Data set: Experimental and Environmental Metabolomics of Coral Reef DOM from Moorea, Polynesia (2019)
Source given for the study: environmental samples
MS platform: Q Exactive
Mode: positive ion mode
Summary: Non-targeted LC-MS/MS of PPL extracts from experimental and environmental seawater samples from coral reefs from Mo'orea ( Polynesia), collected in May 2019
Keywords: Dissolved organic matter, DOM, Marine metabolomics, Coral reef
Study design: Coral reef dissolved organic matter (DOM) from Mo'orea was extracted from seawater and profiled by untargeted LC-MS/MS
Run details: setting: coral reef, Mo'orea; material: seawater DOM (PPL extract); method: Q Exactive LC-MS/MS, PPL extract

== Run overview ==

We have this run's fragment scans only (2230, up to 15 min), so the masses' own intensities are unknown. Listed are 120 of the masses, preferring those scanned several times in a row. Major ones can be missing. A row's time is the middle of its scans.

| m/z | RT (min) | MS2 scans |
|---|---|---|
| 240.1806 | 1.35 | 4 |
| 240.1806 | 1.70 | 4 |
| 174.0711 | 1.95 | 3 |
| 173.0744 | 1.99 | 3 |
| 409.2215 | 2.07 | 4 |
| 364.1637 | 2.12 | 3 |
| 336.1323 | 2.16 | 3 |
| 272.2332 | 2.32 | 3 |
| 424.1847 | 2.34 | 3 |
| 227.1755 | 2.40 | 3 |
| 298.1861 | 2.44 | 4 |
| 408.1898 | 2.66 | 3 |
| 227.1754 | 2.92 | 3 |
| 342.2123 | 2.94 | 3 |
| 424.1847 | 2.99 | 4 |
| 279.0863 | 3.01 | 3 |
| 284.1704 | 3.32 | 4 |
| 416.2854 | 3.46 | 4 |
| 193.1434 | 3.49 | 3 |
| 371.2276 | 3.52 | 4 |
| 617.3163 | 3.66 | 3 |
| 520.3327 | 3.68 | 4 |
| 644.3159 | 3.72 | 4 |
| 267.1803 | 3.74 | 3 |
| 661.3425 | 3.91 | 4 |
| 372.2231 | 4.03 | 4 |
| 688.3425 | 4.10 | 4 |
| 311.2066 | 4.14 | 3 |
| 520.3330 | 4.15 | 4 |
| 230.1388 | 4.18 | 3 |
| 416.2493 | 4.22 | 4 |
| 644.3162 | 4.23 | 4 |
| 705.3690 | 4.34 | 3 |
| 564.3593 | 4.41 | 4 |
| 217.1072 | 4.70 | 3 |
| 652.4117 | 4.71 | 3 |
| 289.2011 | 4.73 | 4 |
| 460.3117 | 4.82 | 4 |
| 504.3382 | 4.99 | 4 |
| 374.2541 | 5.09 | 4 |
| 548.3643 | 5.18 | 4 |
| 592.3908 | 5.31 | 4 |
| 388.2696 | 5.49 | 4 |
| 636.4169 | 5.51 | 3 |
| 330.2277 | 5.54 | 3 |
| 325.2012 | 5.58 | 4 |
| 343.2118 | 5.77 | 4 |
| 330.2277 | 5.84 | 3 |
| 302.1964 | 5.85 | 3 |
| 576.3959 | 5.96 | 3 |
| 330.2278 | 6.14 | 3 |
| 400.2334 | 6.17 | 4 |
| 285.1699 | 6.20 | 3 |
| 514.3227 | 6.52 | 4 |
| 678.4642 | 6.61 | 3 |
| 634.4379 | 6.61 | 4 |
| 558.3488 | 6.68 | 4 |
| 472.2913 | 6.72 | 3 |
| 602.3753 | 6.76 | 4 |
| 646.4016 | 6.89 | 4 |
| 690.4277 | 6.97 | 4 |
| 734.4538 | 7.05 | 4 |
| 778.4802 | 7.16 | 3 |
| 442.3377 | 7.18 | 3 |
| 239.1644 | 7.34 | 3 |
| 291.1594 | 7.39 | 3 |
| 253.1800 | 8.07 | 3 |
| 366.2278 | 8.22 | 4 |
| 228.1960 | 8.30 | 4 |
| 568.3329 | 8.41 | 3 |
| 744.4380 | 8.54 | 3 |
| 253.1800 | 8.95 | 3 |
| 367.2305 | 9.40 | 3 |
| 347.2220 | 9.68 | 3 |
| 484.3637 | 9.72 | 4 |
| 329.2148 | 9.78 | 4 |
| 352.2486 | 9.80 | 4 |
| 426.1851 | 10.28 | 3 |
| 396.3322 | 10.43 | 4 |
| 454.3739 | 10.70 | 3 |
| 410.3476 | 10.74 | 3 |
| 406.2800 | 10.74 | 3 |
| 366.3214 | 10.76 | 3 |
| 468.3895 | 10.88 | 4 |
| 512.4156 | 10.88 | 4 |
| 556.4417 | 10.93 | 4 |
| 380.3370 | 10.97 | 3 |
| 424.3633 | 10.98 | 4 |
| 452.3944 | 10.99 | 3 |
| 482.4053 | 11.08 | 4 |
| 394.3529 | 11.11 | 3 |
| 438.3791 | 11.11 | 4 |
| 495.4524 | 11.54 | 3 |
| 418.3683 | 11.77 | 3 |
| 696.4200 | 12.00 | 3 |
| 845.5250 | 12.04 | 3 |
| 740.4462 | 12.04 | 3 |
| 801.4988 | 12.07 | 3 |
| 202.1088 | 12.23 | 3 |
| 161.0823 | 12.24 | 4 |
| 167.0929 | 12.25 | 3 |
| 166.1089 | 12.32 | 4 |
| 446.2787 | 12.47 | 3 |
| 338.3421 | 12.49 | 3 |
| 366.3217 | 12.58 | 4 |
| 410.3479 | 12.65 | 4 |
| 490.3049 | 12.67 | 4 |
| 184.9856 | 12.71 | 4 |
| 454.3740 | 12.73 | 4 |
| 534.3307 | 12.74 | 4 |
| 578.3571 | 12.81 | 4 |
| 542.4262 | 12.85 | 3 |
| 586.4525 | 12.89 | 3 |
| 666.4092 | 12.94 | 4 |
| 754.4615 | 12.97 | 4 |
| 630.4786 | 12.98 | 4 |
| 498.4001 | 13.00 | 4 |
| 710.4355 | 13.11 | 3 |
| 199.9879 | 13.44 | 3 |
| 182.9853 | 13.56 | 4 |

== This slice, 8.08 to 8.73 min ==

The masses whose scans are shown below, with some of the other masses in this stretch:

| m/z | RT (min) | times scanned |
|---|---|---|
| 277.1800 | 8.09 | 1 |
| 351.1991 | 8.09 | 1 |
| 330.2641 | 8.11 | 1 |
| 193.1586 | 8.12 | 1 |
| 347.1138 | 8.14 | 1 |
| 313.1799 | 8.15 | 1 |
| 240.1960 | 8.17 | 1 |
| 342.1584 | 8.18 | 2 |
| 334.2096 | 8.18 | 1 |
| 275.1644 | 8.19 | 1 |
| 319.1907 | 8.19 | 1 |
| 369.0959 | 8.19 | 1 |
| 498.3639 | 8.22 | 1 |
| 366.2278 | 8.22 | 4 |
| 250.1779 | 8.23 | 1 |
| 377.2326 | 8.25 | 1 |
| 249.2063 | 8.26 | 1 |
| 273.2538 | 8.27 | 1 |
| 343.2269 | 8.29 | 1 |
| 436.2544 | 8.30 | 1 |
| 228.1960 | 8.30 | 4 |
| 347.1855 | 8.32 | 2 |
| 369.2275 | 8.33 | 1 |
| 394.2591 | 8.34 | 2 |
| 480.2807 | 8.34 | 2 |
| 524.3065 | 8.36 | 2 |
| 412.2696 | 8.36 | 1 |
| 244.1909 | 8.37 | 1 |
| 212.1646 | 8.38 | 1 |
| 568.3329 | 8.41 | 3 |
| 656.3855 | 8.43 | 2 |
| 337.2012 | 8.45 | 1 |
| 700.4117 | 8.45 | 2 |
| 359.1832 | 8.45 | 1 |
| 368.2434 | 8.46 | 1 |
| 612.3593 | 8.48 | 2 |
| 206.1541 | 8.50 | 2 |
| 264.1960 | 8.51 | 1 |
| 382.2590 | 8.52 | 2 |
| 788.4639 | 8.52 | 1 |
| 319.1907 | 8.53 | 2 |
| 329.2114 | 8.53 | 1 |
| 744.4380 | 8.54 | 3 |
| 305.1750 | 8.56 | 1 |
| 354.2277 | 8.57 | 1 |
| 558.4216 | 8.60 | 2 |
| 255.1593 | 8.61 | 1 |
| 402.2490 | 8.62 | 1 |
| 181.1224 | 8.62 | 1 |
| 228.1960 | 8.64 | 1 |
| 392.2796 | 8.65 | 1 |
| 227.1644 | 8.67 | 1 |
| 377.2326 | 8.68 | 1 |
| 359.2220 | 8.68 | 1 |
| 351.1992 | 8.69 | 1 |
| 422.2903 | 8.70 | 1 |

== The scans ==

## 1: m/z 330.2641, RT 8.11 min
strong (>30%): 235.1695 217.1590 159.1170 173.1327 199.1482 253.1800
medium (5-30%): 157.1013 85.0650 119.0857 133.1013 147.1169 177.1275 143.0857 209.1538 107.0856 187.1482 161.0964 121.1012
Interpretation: Likely formula C18H32O4 ([M+NH4]+, ion C18H36NO4+).
Peaks: m/z 253.1800 C15H25O3+ | m/z 235.1695 C15H23O2+ | m/z 217.1590 C15H21O+ | m/z 199.1482 C15H19+ | m/z 177.1275 C12H17O+ | m/z 173.1327 C13H17+ | m/z 161.0964 C11H13O+ | m/z 159.1170 C12H15+ | m/z 157.1013 C12H13+ | m/z 147.1169 C11H15+ | m/z 143.0857 C11H11+ | m/z 121.1012 C9H13+ | m/z 119.0857 C9H11+ | m/z 107.0856 C8H11+ | m/z 85.0650 C5H9O+

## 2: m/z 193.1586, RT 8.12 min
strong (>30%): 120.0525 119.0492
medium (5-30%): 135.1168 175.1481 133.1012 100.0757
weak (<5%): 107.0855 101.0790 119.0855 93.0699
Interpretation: Composition C13H21O+; not identified further. May be an in-source fragment. Much of the strong signal is not assigned to this ion.

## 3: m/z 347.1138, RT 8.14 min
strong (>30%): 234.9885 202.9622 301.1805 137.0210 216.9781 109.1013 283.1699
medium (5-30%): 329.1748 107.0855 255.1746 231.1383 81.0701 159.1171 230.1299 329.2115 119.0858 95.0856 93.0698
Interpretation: By mass alone: 159.1171 C12H15+, 119.0858 C9H11+, 109.1013 C8H13+, 107.0855 C8H11+, 95.0856 C7H11+, 93.0698 C7H9+, 81.0701 C6H9+. No formula scored well. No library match.

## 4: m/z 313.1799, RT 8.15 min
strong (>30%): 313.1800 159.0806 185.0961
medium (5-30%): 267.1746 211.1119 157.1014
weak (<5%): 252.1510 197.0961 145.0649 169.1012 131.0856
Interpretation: Composition C20H25O3+; not identified further. Class: Prenol lipids.
Peaks: m/z 313.1800 precursor | m/z 267.1746 C19H23O+ loss of CH2O2 | m/z 211.1119 C15H15O+ | m/z 197.0961 C14H13O+ | m/z 185.0961 C13H13O+ | m/z 159.0806 C11H11O+ | m/z 157.1014 C12H13+ | m/z 145.0649 C10H9O+

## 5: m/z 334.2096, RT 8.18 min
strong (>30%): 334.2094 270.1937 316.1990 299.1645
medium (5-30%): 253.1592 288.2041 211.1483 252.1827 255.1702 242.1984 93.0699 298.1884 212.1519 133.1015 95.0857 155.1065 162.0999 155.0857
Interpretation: Best ion formula, uncertain: C20H29O4+. The selected precursor is its M+1 isotope peak.

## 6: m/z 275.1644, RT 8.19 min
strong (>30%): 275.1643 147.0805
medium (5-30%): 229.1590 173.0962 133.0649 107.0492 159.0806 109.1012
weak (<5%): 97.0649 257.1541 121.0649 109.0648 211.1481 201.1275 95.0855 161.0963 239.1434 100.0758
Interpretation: [M+H]+ of C17H22O3; best candidate, uncertain: Podocarpic acid, CC1(C(=O)O)CCCC2(C)c3cc(O)ccc3CCC12. Class: Prenol lipids.
Chance of each structure for C17H22O3 [M+H]+: Podocarpic acid, CC1(C(=O)O)CCCC2(C)c3cc(O)ccc3CCC12: 0.62 | 13-Hydroxy-8,11,13-podocarpatrien-18-oic acid, CC1(C(=O)O)CCCC2(C)c3ccc(O)cc3CCC12: 0.09 | CC12CCC(=O)C=C1CCC1C2=CCCC1(C)C(=O)O: 0.07 | not listed: 0.22
Peaks: m/z 275.1643 precursor | m/z 257.1541 C17H21O2+ loss of H2O | m/z 239.1434 C17H19O+ loss of 2 H2O | m/z 229.1590 C16H21O+ loss of CH2O2 | m/z 211.1481 C16H19+ loss of CH2O2 + H2O | m/z 201.1275 C14H17O+ loss of C3H6O2 | m/z 173.0962 C12H13O+ | m/z 161.0963 C11H13O+ | m/z 159.0806 C11H11O+ | m/z 147.0805 C10H11O+ | m/z 133.0649 C9H9O+ | m/z 121.0649 C8H9O+ | m/z 109.1012 C8H13+ | m/z 109.0648 C7H9O+ | m/z 107.0492 C7H7O+ | m/z 97.0649 C6H9O+ | m/z 95.0855 C7H11+

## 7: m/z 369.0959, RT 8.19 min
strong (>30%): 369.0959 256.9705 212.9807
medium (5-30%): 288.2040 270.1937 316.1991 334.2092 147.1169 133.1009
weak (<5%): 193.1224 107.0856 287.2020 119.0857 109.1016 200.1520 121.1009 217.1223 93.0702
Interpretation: By mass alone: 147.1169 C11H15+, 121.1009 C9H13+, 119.0857 C9H11+, 109.1016 C8H13+, 107.0856 C8H11+, 93.0702 C7H9+. No formula scored well. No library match.

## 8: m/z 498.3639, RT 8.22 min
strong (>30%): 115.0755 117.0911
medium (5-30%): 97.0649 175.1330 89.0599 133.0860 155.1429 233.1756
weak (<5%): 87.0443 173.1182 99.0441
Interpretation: Likely formula C24H48O9 ([M+NH4]+, ion C24H52NO9+).
Peaks: m/z 233.1756 C12H25O4+ | m/z 175.1330 C9H19O3+ | m/z 173.1182 C9H17O3+ | m/z 155.1429 C10H19O+ | m/z 117.0911 C6H13O2+ | m/z 115.0755 C6H11O2+ | m/z 99.0441 C5H7O2+ | m/z 97.0649 C6H9O+ | m/z 89.0599 C4H9O2+ | m/z 87.0443 C4H7O2+

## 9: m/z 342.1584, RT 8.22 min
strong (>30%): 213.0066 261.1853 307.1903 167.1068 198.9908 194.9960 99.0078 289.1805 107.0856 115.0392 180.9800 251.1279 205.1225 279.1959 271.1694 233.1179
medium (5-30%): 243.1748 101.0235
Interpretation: By mass alone: 115.0392 C5H7O3+, 107.0856 C8H11+, 101.0235 C4H5O3+, 99.0078 C4H3O3+. No formula scored well. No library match.

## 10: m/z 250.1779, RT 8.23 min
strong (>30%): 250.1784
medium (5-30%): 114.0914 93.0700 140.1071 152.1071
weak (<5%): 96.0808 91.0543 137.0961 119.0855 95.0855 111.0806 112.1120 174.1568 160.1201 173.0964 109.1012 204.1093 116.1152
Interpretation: [M+Na]+ of C13H25NO2; a weak lead is 13-aminotridec-8-enoic acid, NCCCCC=CCCCCCCC(=O)O or something close to it. Another ion of the same compound would help confirm this.
Peaks: m/z 250.1784 precursor | m/z 152.1071 C9H14NO+ | m/z 140.1071 C8H14NO+ | m/z 137.0961 C9H13O+ | m/z 119.0855 C9H11+ | m/z 114.0914 C6H12NO+ | m/z 112.1120 C7H14N+ | m/z 111.0806 C7H11O+ | m/z 109.1012 C8H13+ | m/z 96.0808 C6H10N+ | m/z 95.0855 C7H11+ | m/z 93.0700 C7H9+ | m/z 91.0543 C7H7+

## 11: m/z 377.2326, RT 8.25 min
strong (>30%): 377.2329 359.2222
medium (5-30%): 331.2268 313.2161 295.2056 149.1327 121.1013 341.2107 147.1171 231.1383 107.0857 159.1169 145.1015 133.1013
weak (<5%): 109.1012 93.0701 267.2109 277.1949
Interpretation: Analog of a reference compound (C=CC1(C)CC(O)C2(CCC3C(C)(C(=O)O)CCCC3(C)C2=O)C1); mass difference +42.0106, +C2H2O. That gives C22H32O5 ([M+H]+). The scaffold is a hypothesis.
Peaks: m/z 377.2329 precursor | m/z 359.2222 C22H31O4+ loss of H2O | m/z 341.2107 C22H29O3+ loss of 2 H2O | m/z 331.2268 C21H31O3+ loss of CH2O2 | m/z 313.2161 C21H29O2+ loss of CH2O2 + H2O | m/z 295.2056 C21H27O+ | m/z 159.1169 C12H15+ | m/z 149.1327 C11H17+ | m/z 147.1171 C11H15+ | m/z 145.1015 C11H13+ | m/z 121.1013 C9H13+ | m/z 109.1012 C8H13+ | m/z 107.0857 C8H11+

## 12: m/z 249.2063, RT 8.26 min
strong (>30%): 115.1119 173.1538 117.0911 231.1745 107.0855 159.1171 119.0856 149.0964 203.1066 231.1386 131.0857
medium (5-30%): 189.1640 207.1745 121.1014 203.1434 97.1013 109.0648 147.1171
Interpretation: Likely formula C13H28O4 ([M+H]+, ion C13H29O4+).
Peaks: m/z 173.1538 C10H21O2+ loss of C3H8O2 | m/z 147.1171 C11H15+ | m/z 121.1014 C9H13+ | m/z 119.0856 C9H11+ | m/z 117.0911 C6H13O2+ | m/z 115.1119 C7H15O+ | m/z 109.0648 C7H9O+ | m/z 107.0855 C8H11+ | m/z 97.1013 C7H13+

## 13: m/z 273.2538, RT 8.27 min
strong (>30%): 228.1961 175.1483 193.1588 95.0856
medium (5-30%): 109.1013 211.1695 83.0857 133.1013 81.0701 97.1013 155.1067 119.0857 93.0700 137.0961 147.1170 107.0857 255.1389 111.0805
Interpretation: Neutral losses: C2H7N to 228.1961. By mass alone: 109.1013 C8H13+, 97.1013 C7H13+, 95.0856 C7H11+, 83.0857 C6H11+, 81.0701 C6H9+. Candidate ion formulas, none certain: C15H33N2O2+ 0.15. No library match.

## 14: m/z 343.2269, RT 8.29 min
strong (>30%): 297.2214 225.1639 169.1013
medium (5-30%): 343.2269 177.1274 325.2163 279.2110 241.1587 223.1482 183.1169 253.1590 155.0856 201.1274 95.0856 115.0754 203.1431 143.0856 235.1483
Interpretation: Composition C22H31O3+; not identified further.
Peaks: m/z 343.2269 precursor | m/z 325.2163 C22H29O2+ loss of H2O | m/z 297.2214 C21H29O+ loss of CH2O2 | m/z 279.2110 C21H27+ loss of CH2O2 + H2O | m/z 253.1590 C18H21O+ loss of C4H10O2 | m/z 241.1587 C17H21O+ | m/z 225.1639 C17H21+ | m/z 223.1482 C17H19+ | m/z 203.1431 C14H19O+ | m/z 201.1274 C14H17O+ | m/z 183.1169 C14H15+ | m/z 177.1274 C12H17O+ | m/z 169.1013 C13H13+ | m/z 155.0856 C12H11+ | m/z 143.0856 C11H11+ | m/z 115.0754 C6H11O2+ | m/z 95.0856 C7H11+

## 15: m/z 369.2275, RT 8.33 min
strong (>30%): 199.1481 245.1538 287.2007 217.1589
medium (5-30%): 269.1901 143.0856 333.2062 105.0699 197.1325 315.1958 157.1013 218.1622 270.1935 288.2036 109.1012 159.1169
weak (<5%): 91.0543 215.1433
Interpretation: Best ion formula, uncertain: C20H33O6+.
Peaks: m/z 333.2062 C20H29O4+ loss of 2 H2O | m/z 315.1958 C20H27O3+ loss of 3 H2O | m/z 287.2007 C19H27O2+ | m/z 269.1901 C19H25O+ | m/z 217.1589 C15H21O+ | m/z 199.1481 C15H19+ | m/z 197.1325 C15H17+ | m/z 159.1169 C12H15+ | m/z 157.1013 C12H13+ | m/z 143.0856 C11H11+ | m/z 109.1012 C8H13+ | m/z 105.0699 C8H9+ | m/z 91.0543 C7H7+

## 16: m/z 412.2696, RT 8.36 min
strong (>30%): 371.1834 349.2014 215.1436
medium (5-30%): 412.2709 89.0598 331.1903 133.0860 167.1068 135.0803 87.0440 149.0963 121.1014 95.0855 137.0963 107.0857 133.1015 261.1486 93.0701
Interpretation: Best ion formula, uncertain: C22H38NO6+.
Peaks: m/z 412.2709 precursor | m/z 349.2014 C20H29O5+ | m/z 331.1903 C20H27O4+ | m/z 215.1436 C15H19O+ | m/z 167.1068 C10H15O2+ | m/z 149.0963 C10H13O+ | m/z 137.0963 C9H13O+ | m/z 135.0803 C9H11O+ | m/z 121.1014 C9H13+ | m/z 107.0857 C8H11+ | m/z 95.0855 C7H11+ | m/z 93.0701 C7H9+ | m/z 87.0440 C4H7O2+

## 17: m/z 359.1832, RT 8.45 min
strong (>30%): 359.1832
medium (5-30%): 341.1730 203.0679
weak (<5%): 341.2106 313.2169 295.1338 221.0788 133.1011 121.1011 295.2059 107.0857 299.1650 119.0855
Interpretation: Best ion formula, uncertain: C19H28NaO5+.
Peaks: m/z 359.1832 precursor | m/z 341.1730 C19H26NaO4+ loss of H2O | m/z 221.0788 C10H14NaO4+ | m/z 203.0679 C10H12NaO3+ | m/z 121.1011 C9H13+

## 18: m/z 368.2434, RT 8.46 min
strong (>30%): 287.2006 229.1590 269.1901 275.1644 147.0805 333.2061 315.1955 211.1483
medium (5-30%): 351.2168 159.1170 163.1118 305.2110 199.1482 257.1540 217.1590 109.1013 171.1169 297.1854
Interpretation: Likely formula C20H30O5 ([M+NH4]+, ion C20H34NO5+).
Peaks: m/z 351.2168 C20H31O5+ loss of NH3 | m/z 333.2061 C20H29O4+ loss of H2O + NH3 | m/z 315.1955 C20H27O3+ loss of 2 H2O + NH3 | m/z 305.2110 C19H29O3+ loss of CH5NO2 | m/z 297.1854 C20H25O2+ | m/z 287.2006 C19H27O2+ | m/z 275.1644 C17H23O3+ | m/z 269.1901 C19H25O+ | m/z 257.1540 C17H21O2+ | m/z 217.1590 C15H21O+ | m/z 199.1482 C15H19+ | m/z 171.1169 C13H15+ | m/z 163.1118 C11H15O+ | m/z 159.1170 C12H15+ | m/z 147.0805 C10H11O+ | m/z 109.1013 C8H13+

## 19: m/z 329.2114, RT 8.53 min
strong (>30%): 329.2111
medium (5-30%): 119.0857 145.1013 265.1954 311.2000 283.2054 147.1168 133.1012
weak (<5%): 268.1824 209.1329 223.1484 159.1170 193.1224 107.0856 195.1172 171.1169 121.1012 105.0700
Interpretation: Level 3: related to the [M+H-H2O]+ ion of a known compound, CC1(C(=O)O)CCCC2(C)C1CCC13CC(CCC21)C1(CO)OC31, with +C (+12.0000 Da). Ion formula C21H29O3+. The formula is firmer than the structure.
Peaks: m/z 329.2111 precursor | m/z 311.2000 C21H27O2+ loss of H2O | m/z 283.2054 C20H27O+ loss of CH2O2 | m/z 265.1954 C20H25+ loss of CH2O2 + H2O | m/z 223.1484 C17H19+ | m/z 209.1329 C16H17+ | m/z 195.1172 C15H15+ | m/z 171.1169 C13H15+ | m/z 159.1170 C12H15+ | m/z 147.1168 C11H15+ | m/z 145.1013 C11H13+ | m/z 121.1012 C9H13+ | m/z 119.0857 C9H11+ | m/z 107.0856 C8H11+ | m/z 105.0700 C8H9+

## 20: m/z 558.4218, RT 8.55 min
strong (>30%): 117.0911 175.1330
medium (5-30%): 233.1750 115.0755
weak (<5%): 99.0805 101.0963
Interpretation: [M+NH4]+ of C27H56O10; best candidate, uncertain: PPG (9), CC(O)COC(C)COC(C)COC(C)COC(C)COC(C)COC(C)COC(C)COC(C)CO.
Chance of each structure for C27H56O10 [M+NH4]+: PPG (9), CC(O)COC(C)COC(C)COC(C)COC(C)COC(C)COC(C)COC(C)COC(C)CO: 0.67 | not listed: 0.33
Peaks: m/z 233.1750 C12H25O4+ | m/z 175.1330 C9H19O3+ | m/z 117.0911 C6H13O2+ | m/z 115.0755 C6H11O2+ | m/z 99.0805 C6H11O+

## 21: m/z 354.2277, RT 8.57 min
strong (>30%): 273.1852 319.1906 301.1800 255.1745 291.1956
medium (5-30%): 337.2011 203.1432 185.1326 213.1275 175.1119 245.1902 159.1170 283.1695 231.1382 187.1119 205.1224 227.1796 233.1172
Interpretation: Likely formula C19H28O5 ([M+NH4]+, ion C19H32NO5+).
Peaks: m/z 337.2011 C19H29O5+ loss of NH3 | m/z 319.1906 C19H27O4+ loss of H2O + NH3 | m/z 301.1800 C19H25O3+ loss of 2 H2O + NH3 | m/z 291.1956 C18H27O3+ loss of CH5NO2 | m/z 283.1695 C19H23O2+ | m/z 273.1852 C18H25O2+ | m/z 255.1745 C18H23O+ | m/z 245.1902 C17H25O+ | m/z 227.1796 C17H23+ | m/z 205.1224 C13H17O2+ | m/z 203.1432 C14H19O+ | m/z 187.1119 C13H15O+ | m/z 185.1326 C14H17+ | m/z 175.1119 C12H15O+ | m/z 159.1170 C12H15+

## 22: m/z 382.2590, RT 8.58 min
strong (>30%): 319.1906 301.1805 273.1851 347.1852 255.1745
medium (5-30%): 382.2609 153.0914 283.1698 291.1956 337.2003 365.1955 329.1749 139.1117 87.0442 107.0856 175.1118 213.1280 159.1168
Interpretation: Likely formula C21H32O5 ([M+NH4]+, ion C21H36NO5+).
Peaks: m/z 382.2609 precursor | m/z 337.2003 C19H29O5+ loss of C2H7N | m/z 319.1906 C19H27O4+ | m/z 301.1805 C19H25O3+ | m/z 291.1956 C18H27O3+ loss of C3H9NO2 | m/z 283.1698 C19H23O2+ | m/z 273.1851 C18H25O2+ | m/z 255.1745 C18H23O+ | m/z 175.1118 C12H15O+ | m/z 159.1168 C12H15+ | m/z 153.0914 C9H13O2+ | m/z 139.1117 C9H15O+ | m/z 107.0856 C8H11+ | m/z 87.0442 C4H7O2+

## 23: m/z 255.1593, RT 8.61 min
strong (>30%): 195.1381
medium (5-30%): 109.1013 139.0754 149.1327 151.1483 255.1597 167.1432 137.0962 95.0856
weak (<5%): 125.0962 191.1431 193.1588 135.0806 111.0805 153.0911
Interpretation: Composition C14H23O4+; not identified further.
Peaks: m/z 255.1597 precursor | m/z 195.1381 C12H19O2+ loss of C2H4O2 | m/z 191.1431 C13H19O+ loss of CH2O2 + H2O | m/z 167.1432 C11H19O+ loss of C3H4O3 | m/z 151.1483 C11H19+ | m/z 149.1327 C11H17+ | m/z 139.0754 C8H11O2+ | m/z 137.0962 C9H13O+ | m/z 125.0962 C8H13O+ | m/z 109.1013 C8H13+ | m/z 95.0856 C7H11+

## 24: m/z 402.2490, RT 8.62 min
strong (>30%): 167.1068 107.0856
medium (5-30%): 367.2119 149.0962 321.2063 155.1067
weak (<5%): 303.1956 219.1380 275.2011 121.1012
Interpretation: Composition C20H36NO7+; not identified further.
Peaks: m/z 367.2119 C20H31O6+ loss of H2O + NH3 | m/z 321.2063 C19H29O4+ | m/z 303.1956 C19H27O3+ | m/z 219.1380 C14H19O2+ | m/z 167.1068 C10H15O2+ | m/z 155.1067 C9H15O2+ | m/z 149.0962 C10H13O+ | m/z 107.0856 C8H11+

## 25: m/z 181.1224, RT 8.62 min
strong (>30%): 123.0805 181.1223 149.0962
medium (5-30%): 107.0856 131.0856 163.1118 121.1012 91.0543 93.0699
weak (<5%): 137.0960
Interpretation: Composition C11H17O2+; not identified further.
Peaks: m/z 181.1223 precursor | m/z 163.1118 C11H15O+ loss of H2O | m/z 149.0962 C10H13O+ loss of CH4O | m/z 131.0856 C10H11+ | m/z 123.0805 C8H11O+ loss of C3H6O | m/z 121.1012 C9H13+ loss of C2H4O2 | m/z 107.0856 C8H11+ loss of C3H6O2 | m/z 93.0699 C7H9+ loss of C4H8O2 | m/z 91.0543 C7H7+ loss of C4H10O2

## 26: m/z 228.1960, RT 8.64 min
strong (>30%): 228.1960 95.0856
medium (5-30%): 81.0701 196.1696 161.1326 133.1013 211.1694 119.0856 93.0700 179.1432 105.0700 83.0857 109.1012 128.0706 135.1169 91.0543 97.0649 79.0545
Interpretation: Likely formula C13H25NO2 ([M+H]+, ion C13H26NO2+).
Peaks: m/z 228.1960 precursor | m/z 211.1694 C13H23O2+ loss of NH3 | m/z 196.1696 C12H22NO+ loss of CH4O | m/z 179.1432 C12H19O+ | m/z 161.1326 C12H17+ | m/z 135.1169 C10H15+ | m/z 128.0706 C6H10NO2+ | m/z 119.0856 C9H11+ | m/z 109.1012 C8H13+ | m/z 105.0700 C8H9+ | m/z 97.0649 C6H9O+ | m/z 95.0856 C7H11+ | m/z 93.0700 C7H9+ | m/z 91.0543 C7H7+ | m/z 83.0857 C6H11+ | m/z 81.0701 C6H9+ | m/z 79.0545 C6H7+

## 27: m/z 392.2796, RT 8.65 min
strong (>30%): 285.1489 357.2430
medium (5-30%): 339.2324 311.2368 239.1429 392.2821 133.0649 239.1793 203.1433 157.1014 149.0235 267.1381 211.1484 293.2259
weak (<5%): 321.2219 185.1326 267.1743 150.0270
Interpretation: Best ion formula, uncertain: C23H38NO4+. Much of the strong signal is not assigned to this ion.

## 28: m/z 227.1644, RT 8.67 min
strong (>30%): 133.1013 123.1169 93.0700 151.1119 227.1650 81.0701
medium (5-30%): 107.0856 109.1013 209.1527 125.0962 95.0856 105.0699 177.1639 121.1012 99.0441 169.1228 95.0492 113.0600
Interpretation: Likely formula C13H22O3 ([M+H]+, ion C13H23O3+).
Peaks: m/z 227.1650 precursor | m/z 169.1228 C10H17O2+ loss of C3H6O | m/z 151.1119 C10H15O+ loss of C3H8O2 | m/z 125.0962 C8H13O+ | m/z 123.1169 C9H15+ | m/z 121.1012 C9H13+ | m/z 113.0600 C6H9O2+ | m/z 109.1013 C8H13+ | m/z 107.0856 C8H11+ | m/z 105.0699 C8H9+ | m/z 99.0441 C5H7O2+ | m/z 95.0856 C7H11+ | m/z 95.0492 C6H7O+ | m/z 93.0700 C7H9+ | m/z 81.0701 C6H9+

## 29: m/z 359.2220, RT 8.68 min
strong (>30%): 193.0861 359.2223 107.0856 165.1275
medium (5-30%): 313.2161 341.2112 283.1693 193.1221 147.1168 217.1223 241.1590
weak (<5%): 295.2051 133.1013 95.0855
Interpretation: Composition C22H31O4+; not identified further.
Peaks: m/z 359.2223 precursor | m/z 341.2112 C22H29O3+ loss of H2O | m/z 313.2161 C21H29O2+ loss of CH2O2 | m/z 283.1693 C19H23O2+ loss of C3H8O2 | m/z 241.1590 C17H21O+ | m/z 217.1223 C14H17O2+ | m/z 193.1221 C12H17O2+ | m/z 193.0861 C11H13O3+ | m/z 165.1275 C11H17O+ | m/z 147.1168 C11H15+ | m/z 107.0856 C8H11+

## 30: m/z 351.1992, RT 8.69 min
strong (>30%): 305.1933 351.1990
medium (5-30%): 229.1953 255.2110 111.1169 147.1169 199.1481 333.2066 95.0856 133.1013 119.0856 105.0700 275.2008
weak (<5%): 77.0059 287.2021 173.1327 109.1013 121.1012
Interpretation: Best ion formula, uncertain: C20H31O3S+.
Peaks: m/z 351.1990 precursor | m/z 305.1933 C19H29OS+ loss of CH2O2 | m/z 275.2008 C18H27O2+ loss of C2H4OS | m/z 255.2110 C19H27+ loss of CH4O3S | m/z 229.1953 C17H25+ | m/z 199.1481 C15H19+ | m/z 173.1327 C13H17+ | m/z 147.1169 C11H15+ | m/z 121.1012 C9H13+ | m/z 119.0856 C9H11+ | m/z 111.1169 C8H15+ | m/z 109.1013 C8H13+ | m/z 105.0700 C8H9+ | m/z 95.0856 C7H11+ | m/z 77.0059 C2H5OS+

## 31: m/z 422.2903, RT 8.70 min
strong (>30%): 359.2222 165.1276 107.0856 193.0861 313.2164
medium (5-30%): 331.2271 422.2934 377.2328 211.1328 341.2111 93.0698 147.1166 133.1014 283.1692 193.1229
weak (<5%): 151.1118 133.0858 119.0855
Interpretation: Composition C24H40NO5+; not identified further.
Peaks: m/z 422.2934 precursor | m/z 377.2328 C22H33O5+ loss of C2H7N | m/z 359.2222 C22H31O4+ | m/z 341.2111 C22H29O3+ | m/z 331.2271 C21H31O3+ loss of C3H9NO2 | m/z 313.2164 C21H29O2+ | m/z 211.1328 C12H19O3+ | m/z 193.1229 C12H17O2+ | m/z 193.0861 C11H13O3+ | m/z 165.1276 C11H17O+ | m/z 151.1118 C10H15O+ | m/z 147.1166 C11H15+ | m/z 119.0855 C9H11+ | m/z 107.0856 C8H11+ | m/z 93.0698 C7H9+

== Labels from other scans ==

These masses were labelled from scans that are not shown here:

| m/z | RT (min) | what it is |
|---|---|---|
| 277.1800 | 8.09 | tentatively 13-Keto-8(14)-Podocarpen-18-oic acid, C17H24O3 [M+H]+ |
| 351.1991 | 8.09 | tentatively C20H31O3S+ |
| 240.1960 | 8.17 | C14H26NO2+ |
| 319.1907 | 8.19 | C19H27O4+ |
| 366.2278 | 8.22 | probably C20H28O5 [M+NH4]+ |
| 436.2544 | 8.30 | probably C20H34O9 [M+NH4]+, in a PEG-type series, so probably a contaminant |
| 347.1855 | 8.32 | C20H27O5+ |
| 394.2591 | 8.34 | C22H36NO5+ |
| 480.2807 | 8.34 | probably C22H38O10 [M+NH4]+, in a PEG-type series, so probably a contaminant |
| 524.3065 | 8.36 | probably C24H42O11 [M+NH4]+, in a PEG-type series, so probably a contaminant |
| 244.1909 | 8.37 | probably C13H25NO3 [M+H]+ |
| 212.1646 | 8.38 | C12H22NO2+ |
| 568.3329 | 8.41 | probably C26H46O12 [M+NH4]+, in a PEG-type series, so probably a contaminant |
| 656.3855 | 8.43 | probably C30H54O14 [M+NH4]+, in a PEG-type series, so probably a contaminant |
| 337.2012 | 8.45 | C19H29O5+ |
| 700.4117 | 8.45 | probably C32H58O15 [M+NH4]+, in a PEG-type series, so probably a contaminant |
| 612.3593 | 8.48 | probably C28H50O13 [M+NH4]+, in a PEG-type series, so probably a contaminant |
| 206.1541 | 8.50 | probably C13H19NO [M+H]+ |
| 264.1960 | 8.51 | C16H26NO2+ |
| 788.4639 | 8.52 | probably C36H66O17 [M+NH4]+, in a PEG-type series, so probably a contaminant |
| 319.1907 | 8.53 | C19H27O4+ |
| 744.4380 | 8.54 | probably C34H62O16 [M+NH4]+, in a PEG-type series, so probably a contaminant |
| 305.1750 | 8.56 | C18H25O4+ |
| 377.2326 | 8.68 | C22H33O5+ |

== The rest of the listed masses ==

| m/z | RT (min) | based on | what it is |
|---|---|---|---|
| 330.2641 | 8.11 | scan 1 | probably C18H32O4 [M+NH4]+ |
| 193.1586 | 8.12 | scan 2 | probably C13H21O+ (the spectrum may be mixed) |
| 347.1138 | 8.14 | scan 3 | no label |
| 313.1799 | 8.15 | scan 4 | C20H25O3+ |
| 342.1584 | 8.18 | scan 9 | no label |
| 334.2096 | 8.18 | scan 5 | perhaps an isotope peak of C20H29O4+ |
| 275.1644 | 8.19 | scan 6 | tentatively Podocarpic acid, C17H22O3 [M+H]+ |
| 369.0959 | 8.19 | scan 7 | no label |
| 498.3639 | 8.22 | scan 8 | probably C24H48O9 [M+NH4]+ |
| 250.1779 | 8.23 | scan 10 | tentatively 13-aminotridec-8-enoic acid or an isomer, C13H25NO2 [M+Na]+ |
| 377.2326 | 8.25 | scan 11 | probably C22H32O5 [M+H]+ |
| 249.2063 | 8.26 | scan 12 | probably C13H28O4 [M+H]+ |
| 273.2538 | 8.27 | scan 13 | no label |
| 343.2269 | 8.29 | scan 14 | C22H31O3+ |
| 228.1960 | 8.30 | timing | probably [M+H]+ of the molecule that gives 250.1779 (tentatively 13-aminotridec-8-enoic acid or an isomer) |
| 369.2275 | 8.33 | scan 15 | tentatively C20H33O6+ |
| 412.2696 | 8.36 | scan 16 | tentatively C22H38NO6+ |
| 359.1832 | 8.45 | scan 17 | tentatively C19H28NaO5+ |
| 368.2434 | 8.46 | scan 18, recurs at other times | probably C20H30O5 [M+NH4]+ (perhaps background, or a peak's tail) |
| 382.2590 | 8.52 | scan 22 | probably C21H32O5 [M+NH4]+ |
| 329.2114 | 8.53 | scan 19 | C21H29O3+ |
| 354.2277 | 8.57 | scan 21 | probably C19H28O5 [M+NH4]+ |
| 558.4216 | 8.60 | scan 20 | tentatively PPG (9), C27H56O10 [M+NH4]+, usually a lab contaminant |
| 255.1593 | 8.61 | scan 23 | C14H23O4+ |
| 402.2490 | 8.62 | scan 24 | C20H36NO7+ |
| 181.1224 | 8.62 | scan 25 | C11H17O2+ |
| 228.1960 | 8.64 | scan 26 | probably C13H25NO2 [M+H]+ |
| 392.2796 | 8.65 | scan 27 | tentatively C23H38NO4+ (the spectrum may be mixed) |
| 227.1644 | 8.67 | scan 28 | probably C13H22O3 [M+H]+ |
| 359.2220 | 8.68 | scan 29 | C22H31O4+ |
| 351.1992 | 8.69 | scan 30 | tentatively C20H31O3S+ |
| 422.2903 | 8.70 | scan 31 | C24H40NO5+ |

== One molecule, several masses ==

- At 8.23 min, 2 masses probably come from one molecule, tentatively 13-aminotridec-8-enoic acid or an isomer (C13H25NO2): 250.1779 [M+Na]+ and 228.1960 [M+H]+.